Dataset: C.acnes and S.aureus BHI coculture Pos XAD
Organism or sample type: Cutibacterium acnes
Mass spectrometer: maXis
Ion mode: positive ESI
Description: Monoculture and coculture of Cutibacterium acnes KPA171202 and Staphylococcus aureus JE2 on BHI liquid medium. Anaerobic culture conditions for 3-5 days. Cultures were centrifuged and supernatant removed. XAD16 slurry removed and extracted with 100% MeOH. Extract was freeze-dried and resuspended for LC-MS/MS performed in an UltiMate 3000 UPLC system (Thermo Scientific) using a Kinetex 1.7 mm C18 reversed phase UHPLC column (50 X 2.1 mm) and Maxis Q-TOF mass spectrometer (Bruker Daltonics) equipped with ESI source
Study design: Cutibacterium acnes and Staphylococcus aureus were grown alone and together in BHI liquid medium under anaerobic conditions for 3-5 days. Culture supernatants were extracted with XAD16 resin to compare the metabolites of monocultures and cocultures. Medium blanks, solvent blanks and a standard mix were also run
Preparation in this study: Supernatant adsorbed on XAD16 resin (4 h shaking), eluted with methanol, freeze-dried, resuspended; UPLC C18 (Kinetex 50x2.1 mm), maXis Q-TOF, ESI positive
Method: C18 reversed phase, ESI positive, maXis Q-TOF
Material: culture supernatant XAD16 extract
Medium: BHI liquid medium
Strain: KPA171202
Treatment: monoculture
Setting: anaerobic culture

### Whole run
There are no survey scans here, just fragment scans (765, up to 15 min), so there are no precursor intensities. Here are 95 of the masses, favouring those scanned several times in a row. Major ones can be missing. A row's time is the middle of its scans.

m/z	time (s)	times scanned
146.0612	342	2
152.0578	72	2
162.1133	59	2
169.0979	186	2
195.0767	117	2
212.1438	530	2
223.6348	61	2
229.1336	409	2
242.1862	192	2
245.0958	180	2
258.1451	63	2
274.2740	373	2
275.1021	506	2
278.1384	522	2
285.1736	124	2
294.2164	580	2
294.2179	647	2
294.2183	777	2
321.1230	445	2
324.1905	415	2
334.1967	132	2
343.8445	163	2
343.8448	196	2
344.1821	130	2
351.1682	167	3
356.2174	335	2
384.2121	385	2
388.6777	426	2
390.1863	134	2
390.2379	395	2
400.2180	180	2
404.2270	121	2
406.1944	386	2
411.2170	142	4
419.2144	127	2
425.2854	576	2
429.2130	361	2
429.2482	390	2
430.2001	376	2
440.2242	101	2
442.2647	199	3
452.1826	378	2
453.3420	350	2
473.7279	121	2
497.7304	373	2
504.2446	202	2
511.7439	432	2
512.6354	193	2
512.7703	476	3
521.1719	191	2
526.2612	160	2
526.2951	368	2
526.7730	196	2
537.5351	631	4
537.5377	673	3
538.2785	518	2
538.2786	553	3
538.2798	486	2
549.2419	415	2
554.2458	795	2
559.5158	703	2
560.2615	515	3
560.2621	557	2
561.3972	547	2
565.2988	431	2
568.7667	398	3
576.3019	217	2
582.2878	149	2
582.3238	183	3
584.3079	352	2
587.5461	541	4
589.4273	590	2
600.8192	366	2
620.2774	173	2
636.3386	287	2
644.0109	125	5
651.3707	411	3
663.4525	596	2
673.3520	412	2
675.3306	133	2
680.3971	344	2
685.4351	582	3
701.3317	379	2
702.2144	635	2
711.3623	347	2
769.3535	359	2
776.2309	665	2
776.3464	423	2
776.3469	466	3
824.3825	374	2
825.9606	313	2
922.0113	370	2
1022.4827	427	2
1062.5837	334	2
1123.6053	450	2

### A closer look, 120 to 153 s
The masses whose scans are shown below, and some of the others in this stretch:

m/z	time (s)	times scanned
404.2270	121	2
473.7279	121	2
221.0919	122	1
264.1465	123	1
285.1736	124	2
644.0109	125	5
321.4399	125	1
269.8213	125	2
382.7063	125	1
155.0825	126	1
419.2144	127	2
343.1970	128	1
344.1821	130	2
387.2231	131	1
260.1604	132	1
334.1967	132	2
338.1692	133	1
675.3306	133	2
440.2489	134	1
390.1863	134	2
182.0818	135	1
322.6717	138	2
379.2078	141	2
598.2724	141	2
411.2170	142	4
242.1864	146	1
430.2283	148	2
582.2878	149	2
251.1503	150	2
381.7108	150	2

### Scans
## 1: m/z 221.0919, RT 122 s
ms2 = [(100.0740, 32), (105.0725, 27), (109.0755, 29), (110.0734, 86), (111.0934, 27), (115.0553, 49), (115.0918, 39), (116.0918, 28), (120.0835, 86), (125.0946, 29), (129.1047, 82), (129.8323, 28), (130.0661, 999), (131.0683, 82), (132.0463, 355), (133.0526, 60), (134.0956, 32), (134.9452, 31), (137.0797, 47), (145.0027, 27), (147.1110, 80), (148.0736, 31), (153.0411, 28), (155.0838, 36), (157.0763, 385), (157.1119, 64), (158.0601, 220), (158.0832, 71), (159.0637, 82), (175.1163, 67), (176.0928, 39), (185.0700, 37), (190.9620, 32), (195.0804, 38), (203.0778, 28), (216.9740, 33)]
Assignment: Neutral losses: CH2O2 + H2O to 157.0763. C11H13N2O3+; most likely C11H12N2O3 as [M+H]+. No structure assigned. A better scan would help confirm this. (p = 0.93).
Chance of each structure for C11H12N2O3 [M+H]+: Oxindolylalanine, NC(CC1C(=O)Nc2ccccc21)C(=O)O, p=0.35 | 2-amino-3-(3-hydroxyindol-3-yl)propanoic acid, NC(CC1(O)C=Nc2ccccc21)C(=O)O, p=0.05 | 2-(3-amino-2-oxo-3,4-dihydro-1H-quinolin-4-yl)acetic acid, NC1C(=O)Nc2ccccc2C1CC(=O)O, p=0.04 | other, p=0.56

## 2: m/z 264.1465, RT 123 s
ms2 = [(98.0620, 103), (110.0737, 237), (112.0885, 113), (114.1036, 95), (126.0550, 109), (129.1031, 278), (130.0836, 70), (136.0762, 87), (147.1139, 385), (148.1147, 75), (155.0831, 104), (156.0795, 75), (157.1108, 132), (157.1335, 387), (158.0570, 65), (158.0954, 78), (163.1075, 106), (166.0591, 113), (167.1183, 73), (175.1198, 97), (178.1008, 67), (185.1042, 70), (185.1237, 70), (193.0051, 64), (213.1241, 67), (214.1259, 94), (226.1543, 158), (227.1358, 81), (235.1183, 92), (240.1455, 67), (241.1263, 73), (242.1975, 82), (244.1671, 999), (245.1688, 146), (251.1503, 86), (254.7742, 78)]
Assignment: Low-mass fragments fit 129.1031 C6H13N2O+. Formula: undetermined. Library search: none.

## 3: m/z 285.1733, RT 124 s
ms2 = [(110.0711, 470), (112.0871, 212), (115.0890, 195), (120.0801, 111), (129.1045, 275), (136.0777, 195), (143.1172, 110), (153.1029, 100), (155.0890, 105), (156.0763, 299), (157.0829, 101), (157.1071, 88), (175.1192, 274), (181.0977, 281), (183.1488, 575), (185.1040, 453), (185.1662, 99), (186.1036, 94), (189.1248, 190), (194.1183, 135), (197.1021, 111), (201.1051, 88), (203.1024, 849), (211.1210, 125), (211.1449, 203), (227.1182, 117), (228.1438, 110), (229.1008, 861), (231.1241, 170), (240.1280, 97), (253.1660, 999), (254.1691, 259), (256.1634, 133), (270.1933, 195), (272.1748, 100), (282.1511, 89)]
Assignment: Low-mass fragments fit 112.0871 C5H10N3+, 110.0711 C5H8N3+. Possible markers: 110.0711 (histidine immonium). Formula: undetermined. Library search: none.

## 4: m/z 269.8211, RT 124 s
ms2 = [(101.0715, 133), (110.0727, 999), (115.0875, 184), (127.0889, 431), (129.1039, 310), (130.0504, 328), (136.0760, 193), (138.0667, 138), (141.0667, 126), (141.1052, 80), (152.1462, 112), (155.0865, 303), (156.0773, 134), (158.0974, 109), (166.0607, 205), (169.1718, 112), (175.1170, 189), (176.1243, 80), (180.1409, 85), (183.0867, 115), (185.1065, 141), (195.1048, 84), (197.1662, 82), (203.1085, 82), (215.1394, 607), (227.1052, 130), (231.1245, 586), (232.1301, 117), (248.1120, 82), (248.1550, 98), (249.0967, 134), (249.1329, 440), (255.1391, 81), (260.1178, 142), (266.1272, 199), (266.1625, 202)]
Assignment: Formula: undetermined. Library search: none.

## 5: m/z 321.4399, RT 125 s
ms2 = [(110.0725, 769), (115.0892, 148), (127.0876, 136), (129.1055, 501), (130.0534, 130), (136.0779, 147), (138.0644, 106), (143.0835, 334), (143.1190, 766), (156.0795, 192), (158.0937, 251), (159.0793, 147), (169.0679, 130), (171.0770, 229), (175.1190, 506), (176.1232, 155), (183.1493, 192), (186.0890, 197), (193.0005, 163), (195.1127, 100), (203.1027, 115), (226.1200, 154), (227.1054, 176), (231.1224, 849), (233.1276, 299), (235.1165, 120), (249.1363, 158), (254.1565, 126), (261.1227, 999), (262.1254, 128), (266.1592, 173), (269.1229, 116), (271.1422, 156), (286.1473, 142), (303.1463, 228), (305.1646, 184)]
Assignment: Formula: undetermined. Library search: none.

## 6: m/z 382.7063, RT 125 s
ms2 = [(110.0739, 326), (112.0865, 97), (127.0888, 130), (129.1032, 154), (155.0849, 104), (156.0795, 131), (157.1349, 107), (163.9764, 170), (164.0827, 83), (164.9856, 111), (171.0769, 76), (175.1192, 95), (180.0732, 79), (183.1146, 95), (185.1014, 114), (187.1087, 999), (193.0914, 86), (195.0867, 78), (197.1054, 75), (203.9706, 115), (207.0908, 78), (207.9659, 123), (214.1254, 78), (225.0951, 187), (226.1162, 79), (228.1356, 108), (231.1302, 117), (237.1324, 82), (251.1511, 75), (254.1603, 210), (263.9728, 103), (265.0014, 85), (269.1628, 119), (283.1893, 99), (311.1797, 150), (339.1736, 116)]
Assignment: Low-mass fragments fit 171.0769 C7H11N2O3+, 157.1349 C8H17N2O+, 129.1032 C6H13N2O+. Formula: undetermined. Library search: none.

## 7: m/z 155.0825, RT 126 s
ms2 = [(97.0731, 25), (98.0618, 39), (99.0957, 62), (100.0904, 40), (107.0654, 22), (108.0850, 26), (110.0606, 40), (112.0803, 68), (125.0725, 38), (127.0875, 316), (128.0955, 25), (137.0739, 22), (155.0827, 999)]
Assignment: Neutral losses: CO to 127.0875, CH2O to 125.0725. Low-mass fragments fit 127.0875 C6H11N2O+, 125.0725 C6H9N2O+. Formula: undetermined. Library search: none.

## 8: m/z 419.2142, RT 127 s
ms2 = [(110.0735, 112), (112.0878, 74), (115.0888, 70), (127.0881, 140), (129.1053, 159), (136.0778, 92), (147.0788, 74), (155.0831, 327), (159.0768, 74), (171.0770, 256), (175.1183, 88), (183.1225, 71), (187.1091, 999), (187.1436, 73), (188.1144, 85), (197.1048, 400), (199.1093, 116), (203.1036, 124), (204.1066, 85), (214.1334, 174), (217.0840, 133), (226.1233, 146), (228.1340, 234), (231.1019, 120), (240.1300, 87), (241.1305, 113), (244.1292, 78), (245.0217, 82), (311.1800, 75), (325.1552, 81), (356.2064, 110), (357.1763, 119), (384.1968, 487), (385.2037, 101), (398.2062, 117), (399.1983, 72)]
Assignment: Low-mass fragments fit 171.0770 C7H11N2O3+, 159.0768 C6H11N2O3+, 127.0881 C6H11N2O+. Formula: undetermined. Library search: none.

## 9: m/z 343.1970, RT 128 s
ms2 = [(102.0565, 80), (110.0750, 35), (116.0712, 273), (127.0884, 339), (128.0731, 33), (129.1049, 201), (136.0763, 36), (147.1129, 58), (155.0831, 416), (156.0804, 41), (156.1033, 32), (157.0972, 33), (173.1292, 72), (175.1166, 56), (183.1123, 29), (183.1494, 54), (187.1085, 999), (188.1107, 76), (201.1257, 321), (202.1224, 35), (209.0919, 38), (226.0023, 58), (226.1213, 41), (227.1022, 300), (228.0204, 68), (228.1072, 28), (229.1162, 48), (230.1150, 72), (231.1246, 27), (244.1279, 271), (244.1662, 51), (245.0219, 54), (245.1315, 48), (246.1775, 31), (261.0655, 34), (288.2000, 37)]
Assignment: Low-mass fragments fit 147.1129 C6H15N2O2+, 116.0712 C5H10NO2+. Formula: undetermined. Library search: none.

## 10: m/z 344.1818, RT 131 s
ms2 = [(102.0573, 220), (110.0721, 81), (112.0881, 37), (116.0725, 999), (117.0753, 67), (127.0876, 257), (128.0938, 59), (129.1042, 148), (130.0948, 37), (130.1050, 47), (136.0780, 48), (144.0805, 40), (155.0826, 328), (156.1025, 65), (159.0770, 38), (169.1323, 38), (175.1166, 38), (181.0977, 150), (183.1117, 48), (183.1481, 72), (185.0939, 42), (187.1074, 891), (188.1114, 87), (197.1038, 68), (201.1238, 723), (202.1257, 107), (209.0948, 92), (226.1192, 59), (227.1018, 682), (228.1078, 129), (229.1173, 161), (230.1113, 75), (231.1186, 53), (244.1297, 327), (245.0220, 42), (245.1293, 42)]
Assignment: Best ion formula, uncertain: C15H26N3O6+.

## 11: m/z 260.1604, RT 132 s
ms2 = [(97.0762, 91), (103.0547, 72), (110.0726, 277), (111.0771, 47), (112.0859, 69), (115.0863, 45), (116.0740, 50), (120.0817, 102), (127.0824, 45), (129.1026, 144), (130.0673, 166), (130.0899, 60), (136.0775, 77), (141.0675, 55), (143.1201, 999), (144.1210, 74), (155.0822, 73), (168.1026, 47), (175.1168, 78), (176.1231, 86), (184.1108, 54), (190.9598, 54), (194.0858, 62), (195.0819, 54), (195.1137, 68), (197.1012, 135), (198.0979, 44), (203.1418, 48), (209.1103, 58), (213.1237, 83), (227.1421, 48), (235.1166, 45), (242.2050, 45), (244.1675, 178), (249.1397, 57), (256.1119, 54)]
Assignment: Low-mass fragments fit 97.0762 C5H9N2+. Formula: undetermined. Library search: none.

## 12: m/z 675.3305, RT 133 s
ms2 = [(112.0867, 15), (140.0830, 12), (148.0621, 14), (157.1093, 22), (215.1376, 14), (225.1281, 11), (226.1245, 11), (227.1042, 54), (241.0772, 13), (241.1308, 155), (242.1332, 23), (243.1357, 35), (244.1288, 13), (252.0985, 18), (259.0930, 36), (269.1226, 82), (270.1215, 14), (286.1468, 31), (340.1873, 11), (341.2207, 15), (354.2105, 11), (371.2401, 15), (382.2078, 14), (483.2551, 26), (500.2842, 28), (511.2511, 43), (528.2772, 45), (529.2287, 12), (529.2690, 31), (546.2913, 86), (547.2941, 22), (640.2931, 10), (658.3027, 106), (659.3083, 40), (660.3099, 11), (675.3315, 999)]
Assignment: Neutral losses: C5H7NO3 to 546.2913. Fragments: 269.1226 C6H17N6O6+, 259.0930 C10H15N2O6+, 252.0985 C11H14N3O4+, 157.1093 C6H13N4O+. C27H47N8O12+; most likely C27H46N8O12 as [M+H]+. No structure assigned. (p = 0.87).
Chance of each structure for C27H46N8O12 [M+H]+: CC(C)CC(NC(=O)C(CCC(=O)O)NC(=O)C(N)CCCN=C(N)N)C(=O)NC(CCC(=O)O)C(=O)NC(CCC(=O)O)C(=O)O, p=0.16 | CCC(C)C(NC(=O)C(CCC(=O)O)NC(=O)C(N)CCCNC(=N)N)C(=O)NC(CCC(=O)O)C(=O)NC(CCC(=O)O)C(=O)O (in silico), p=0.05 | other, p=0.79

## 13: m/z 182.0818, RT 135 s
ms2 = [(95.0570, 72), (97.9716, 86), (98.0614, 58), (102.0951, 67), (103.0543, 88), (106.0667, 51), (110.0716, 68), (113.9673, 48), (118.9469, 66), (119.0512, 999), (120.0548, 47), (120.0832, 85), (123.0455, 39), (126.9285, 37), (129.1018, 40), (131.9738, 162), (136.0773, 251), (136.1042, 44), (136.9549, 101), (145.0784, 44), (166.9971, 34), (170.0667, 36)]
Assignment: Neutral losses: CH2O2 to 136.0773. Low-mass fragments fit 136.0773 C8H10NO+, 103.0543 C8H7+, 98.0614 C5H8NO+. Possible markers: 136.0773 (tyrosine immonium). Formula: undetermined. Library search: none.

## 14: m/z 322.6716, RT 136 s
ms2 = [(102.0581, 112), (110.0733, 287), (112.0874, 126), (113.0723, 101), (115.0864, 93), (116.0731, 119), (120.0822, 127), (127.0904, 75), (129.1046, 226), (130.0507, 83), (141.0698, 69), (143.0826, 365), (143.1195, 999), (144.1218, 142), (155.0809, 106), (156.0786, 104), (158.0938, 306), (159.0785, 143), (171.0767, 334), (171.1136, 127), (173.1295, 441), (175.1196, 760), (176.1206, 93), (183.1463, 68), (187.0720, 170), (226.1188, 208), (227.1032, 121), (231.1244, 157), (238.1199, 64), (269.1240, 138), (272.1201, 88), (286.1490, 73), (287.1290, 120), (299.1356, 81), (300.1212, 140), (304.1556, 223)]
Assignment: Low-mass fragments fit 120.0822 C8H10N+, 115.0864 C5H11N2O+, 113.0723 C5H9N2O+. Formula: undetermined. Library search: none.

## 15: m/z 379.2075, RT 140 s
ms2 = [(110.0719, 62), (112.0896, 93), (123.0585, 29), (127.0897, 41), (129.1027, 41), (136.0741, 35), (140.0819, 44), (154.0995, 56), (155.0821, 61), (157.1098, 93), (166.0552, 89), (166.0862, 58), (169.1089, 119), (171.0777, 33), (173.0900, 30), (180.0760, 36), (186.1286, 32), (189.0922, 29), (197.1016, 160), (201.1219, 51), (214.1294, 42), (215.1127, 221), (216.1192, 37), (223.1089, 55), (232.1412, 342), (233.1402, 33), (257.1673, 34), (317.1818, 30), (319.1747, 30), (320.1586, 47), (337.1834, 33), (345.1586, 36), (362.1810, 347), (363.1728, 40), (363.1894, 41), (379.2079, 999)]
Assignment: Assigned product ions: 232.1412 C8H18N5O3+, 169.1089 C7H13N4O+, 166.0862 C9H12NO2+, 157.1098 C6H13N4O+, 155.0821 C7H11N2O2+, 110.0719 C5H8N3+. The ion is C17H27N6O4+. (p = 1.00)

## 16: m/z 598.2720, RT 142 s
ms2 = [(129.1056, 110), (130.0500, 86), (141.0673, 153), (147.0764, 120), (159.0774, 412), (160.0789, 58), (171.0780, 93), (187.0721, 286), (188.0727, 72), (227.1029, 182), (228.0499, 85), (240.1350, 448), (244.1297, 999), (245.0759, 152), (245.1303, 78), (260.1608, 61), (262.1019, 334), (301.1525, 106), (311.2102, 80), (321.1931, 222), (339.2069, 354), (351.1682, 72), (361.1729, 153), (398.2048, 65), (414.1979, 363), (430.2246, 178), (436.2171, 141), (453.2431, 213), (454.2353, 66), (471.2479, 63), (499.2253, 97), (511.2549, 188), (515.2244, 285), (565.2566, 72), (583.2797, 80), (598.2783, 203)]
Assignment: Low-mass fragments fit 147.0764 C5H11N2O3+, 130.0500 C5H8NO3+. Formula: undetermined. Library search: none.

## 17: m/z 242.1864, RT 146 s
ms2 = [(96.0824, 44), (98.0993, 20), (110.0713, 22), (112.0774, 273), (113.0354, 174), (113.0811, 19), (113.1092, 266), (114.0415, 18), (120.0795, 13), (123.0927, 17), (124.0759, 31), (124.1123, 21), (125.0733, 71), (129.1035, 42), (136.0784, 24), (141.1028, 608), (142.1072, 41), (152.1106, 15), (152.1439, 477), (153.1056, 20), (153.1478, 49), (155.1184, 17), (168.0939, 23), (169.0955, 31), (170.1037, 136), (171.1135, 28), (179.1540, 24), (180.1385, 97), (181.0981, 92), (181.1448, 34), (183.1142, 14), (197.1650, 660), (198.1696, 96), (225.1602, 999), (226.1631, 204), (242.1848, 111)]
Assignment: Fragments: 225.1602 C12H21N2O2+, 197.1650 C11H21N2O+, 152.1439 C10H18N+, 141.1028 C7H13N2O+. C12H24N3O2+; most likely C12H23N3O2 as [M+H]+. No structure assigned. (p = 0.85).
Chance of each structure for C12H23N3O2 [M+H]+: 3-(4-aminobutyl)-6-(2-methylpropyl)piperazine-2,5-dione, CC(C)CC1NC(=O)C(CCCCN)NC1=O, p=0.25 | 3-(4-aminobutyl)-6-[(2S)-butan-2-yl]piperazine-2,5-dione, CCC(C)C1NC(=O)C(CCCCN)NC1=O (in silico), p=0.06 | other, p=0.69

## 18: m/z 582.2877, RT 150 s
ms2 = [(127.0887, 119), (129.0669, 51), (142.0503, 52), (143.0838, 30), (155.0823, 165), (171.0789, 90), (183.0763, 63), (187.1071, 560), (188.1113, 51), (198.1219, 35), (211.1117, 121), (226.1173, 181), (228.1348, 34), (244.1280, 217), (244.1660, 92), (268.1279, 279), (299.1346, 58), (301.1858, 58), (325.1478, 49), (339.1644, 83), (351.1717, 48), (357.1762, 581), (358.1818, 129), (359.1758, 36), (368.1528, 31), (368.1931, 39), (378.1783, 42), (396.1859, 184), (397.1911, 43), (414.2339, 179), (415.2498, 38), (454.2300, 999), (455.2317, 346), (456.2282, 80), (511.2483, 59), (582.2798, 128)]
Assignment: Fragments: 414.2339 C13H32N7O8+, 396.1859 C12H26N7O8+, 155.0823 C7H11N2O2+. C25H40N7O9+; most likely C25H39N7O9 as [M+H]+. No structure assigned. (p = 0.75).
Chance of each structure for C25H39N7O9 [M+H]+: CC(N)C(=O)NCC(=O)N1CCCC1C(=O)N1CC(O)CC1C(=O)NCC(=O)N1CCCC1C(=O)NC(C)C(=O)O (in silico), p=0.16 | other, p=0.84

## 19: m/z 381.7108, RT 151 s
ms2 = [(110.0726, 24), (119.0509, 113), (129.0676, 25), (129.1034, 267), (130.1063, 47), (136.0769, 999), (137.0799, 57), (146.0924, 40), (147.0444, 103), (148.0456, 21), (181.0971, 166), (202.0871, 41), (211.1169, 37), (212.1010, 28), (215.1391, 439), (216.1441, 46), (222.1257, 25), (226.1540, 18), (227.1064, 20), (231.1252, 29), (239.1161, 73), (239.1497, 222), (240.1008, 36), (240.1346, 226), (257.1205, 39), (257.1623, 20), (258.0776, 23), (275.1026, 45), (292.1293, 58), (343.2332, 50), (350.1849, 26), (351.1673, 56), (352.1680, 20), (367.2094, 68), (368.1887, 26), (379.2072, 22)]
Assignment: Low-mass fragments fit 136.0769 C8H10NO+, 129.1034 C6H13N2O+. Possible markers: 136.0769 (tyrosine immonium). Formula: undetermined. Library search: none.

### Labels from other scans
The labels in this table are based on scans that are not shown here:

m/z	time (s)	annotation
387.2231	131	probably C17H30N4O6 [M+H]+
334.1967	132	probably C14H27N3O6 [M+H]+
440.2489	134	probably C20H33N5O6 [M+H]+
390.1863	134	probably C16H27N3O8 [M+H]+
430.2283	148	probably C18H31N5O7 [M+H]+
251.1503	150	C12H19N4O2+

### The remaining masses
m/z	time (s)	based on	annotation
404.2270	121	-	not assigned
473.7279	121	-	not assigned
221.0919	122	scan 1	probably C11H12N2O3 [M+H]+
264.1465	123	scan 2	not assigned
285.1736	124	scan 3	not assigned
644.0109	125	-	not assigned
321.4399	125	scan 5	not assigned
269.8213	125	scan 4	not assigned
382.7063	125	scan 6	not assigned
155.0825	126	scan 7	not assigned
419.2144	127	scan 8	not assigned
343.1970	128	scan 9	not assigned
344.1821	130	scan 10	tentatively C15H26N3O6+
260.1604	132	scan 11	not assigned
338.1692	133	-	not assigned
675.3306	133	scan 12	probably C27H46N8O12 [M+H]+
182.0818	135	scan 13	not assigned
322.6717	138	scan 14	not assigned
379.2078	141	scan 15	C17H27N6O4+
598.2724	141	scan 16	not assigned
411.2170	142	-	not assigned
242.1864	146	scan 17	probably C12H23N3O2 [M+H]+
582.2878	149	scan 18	probably C25H39N7O9 [M+H]+
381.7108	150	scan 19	not assigned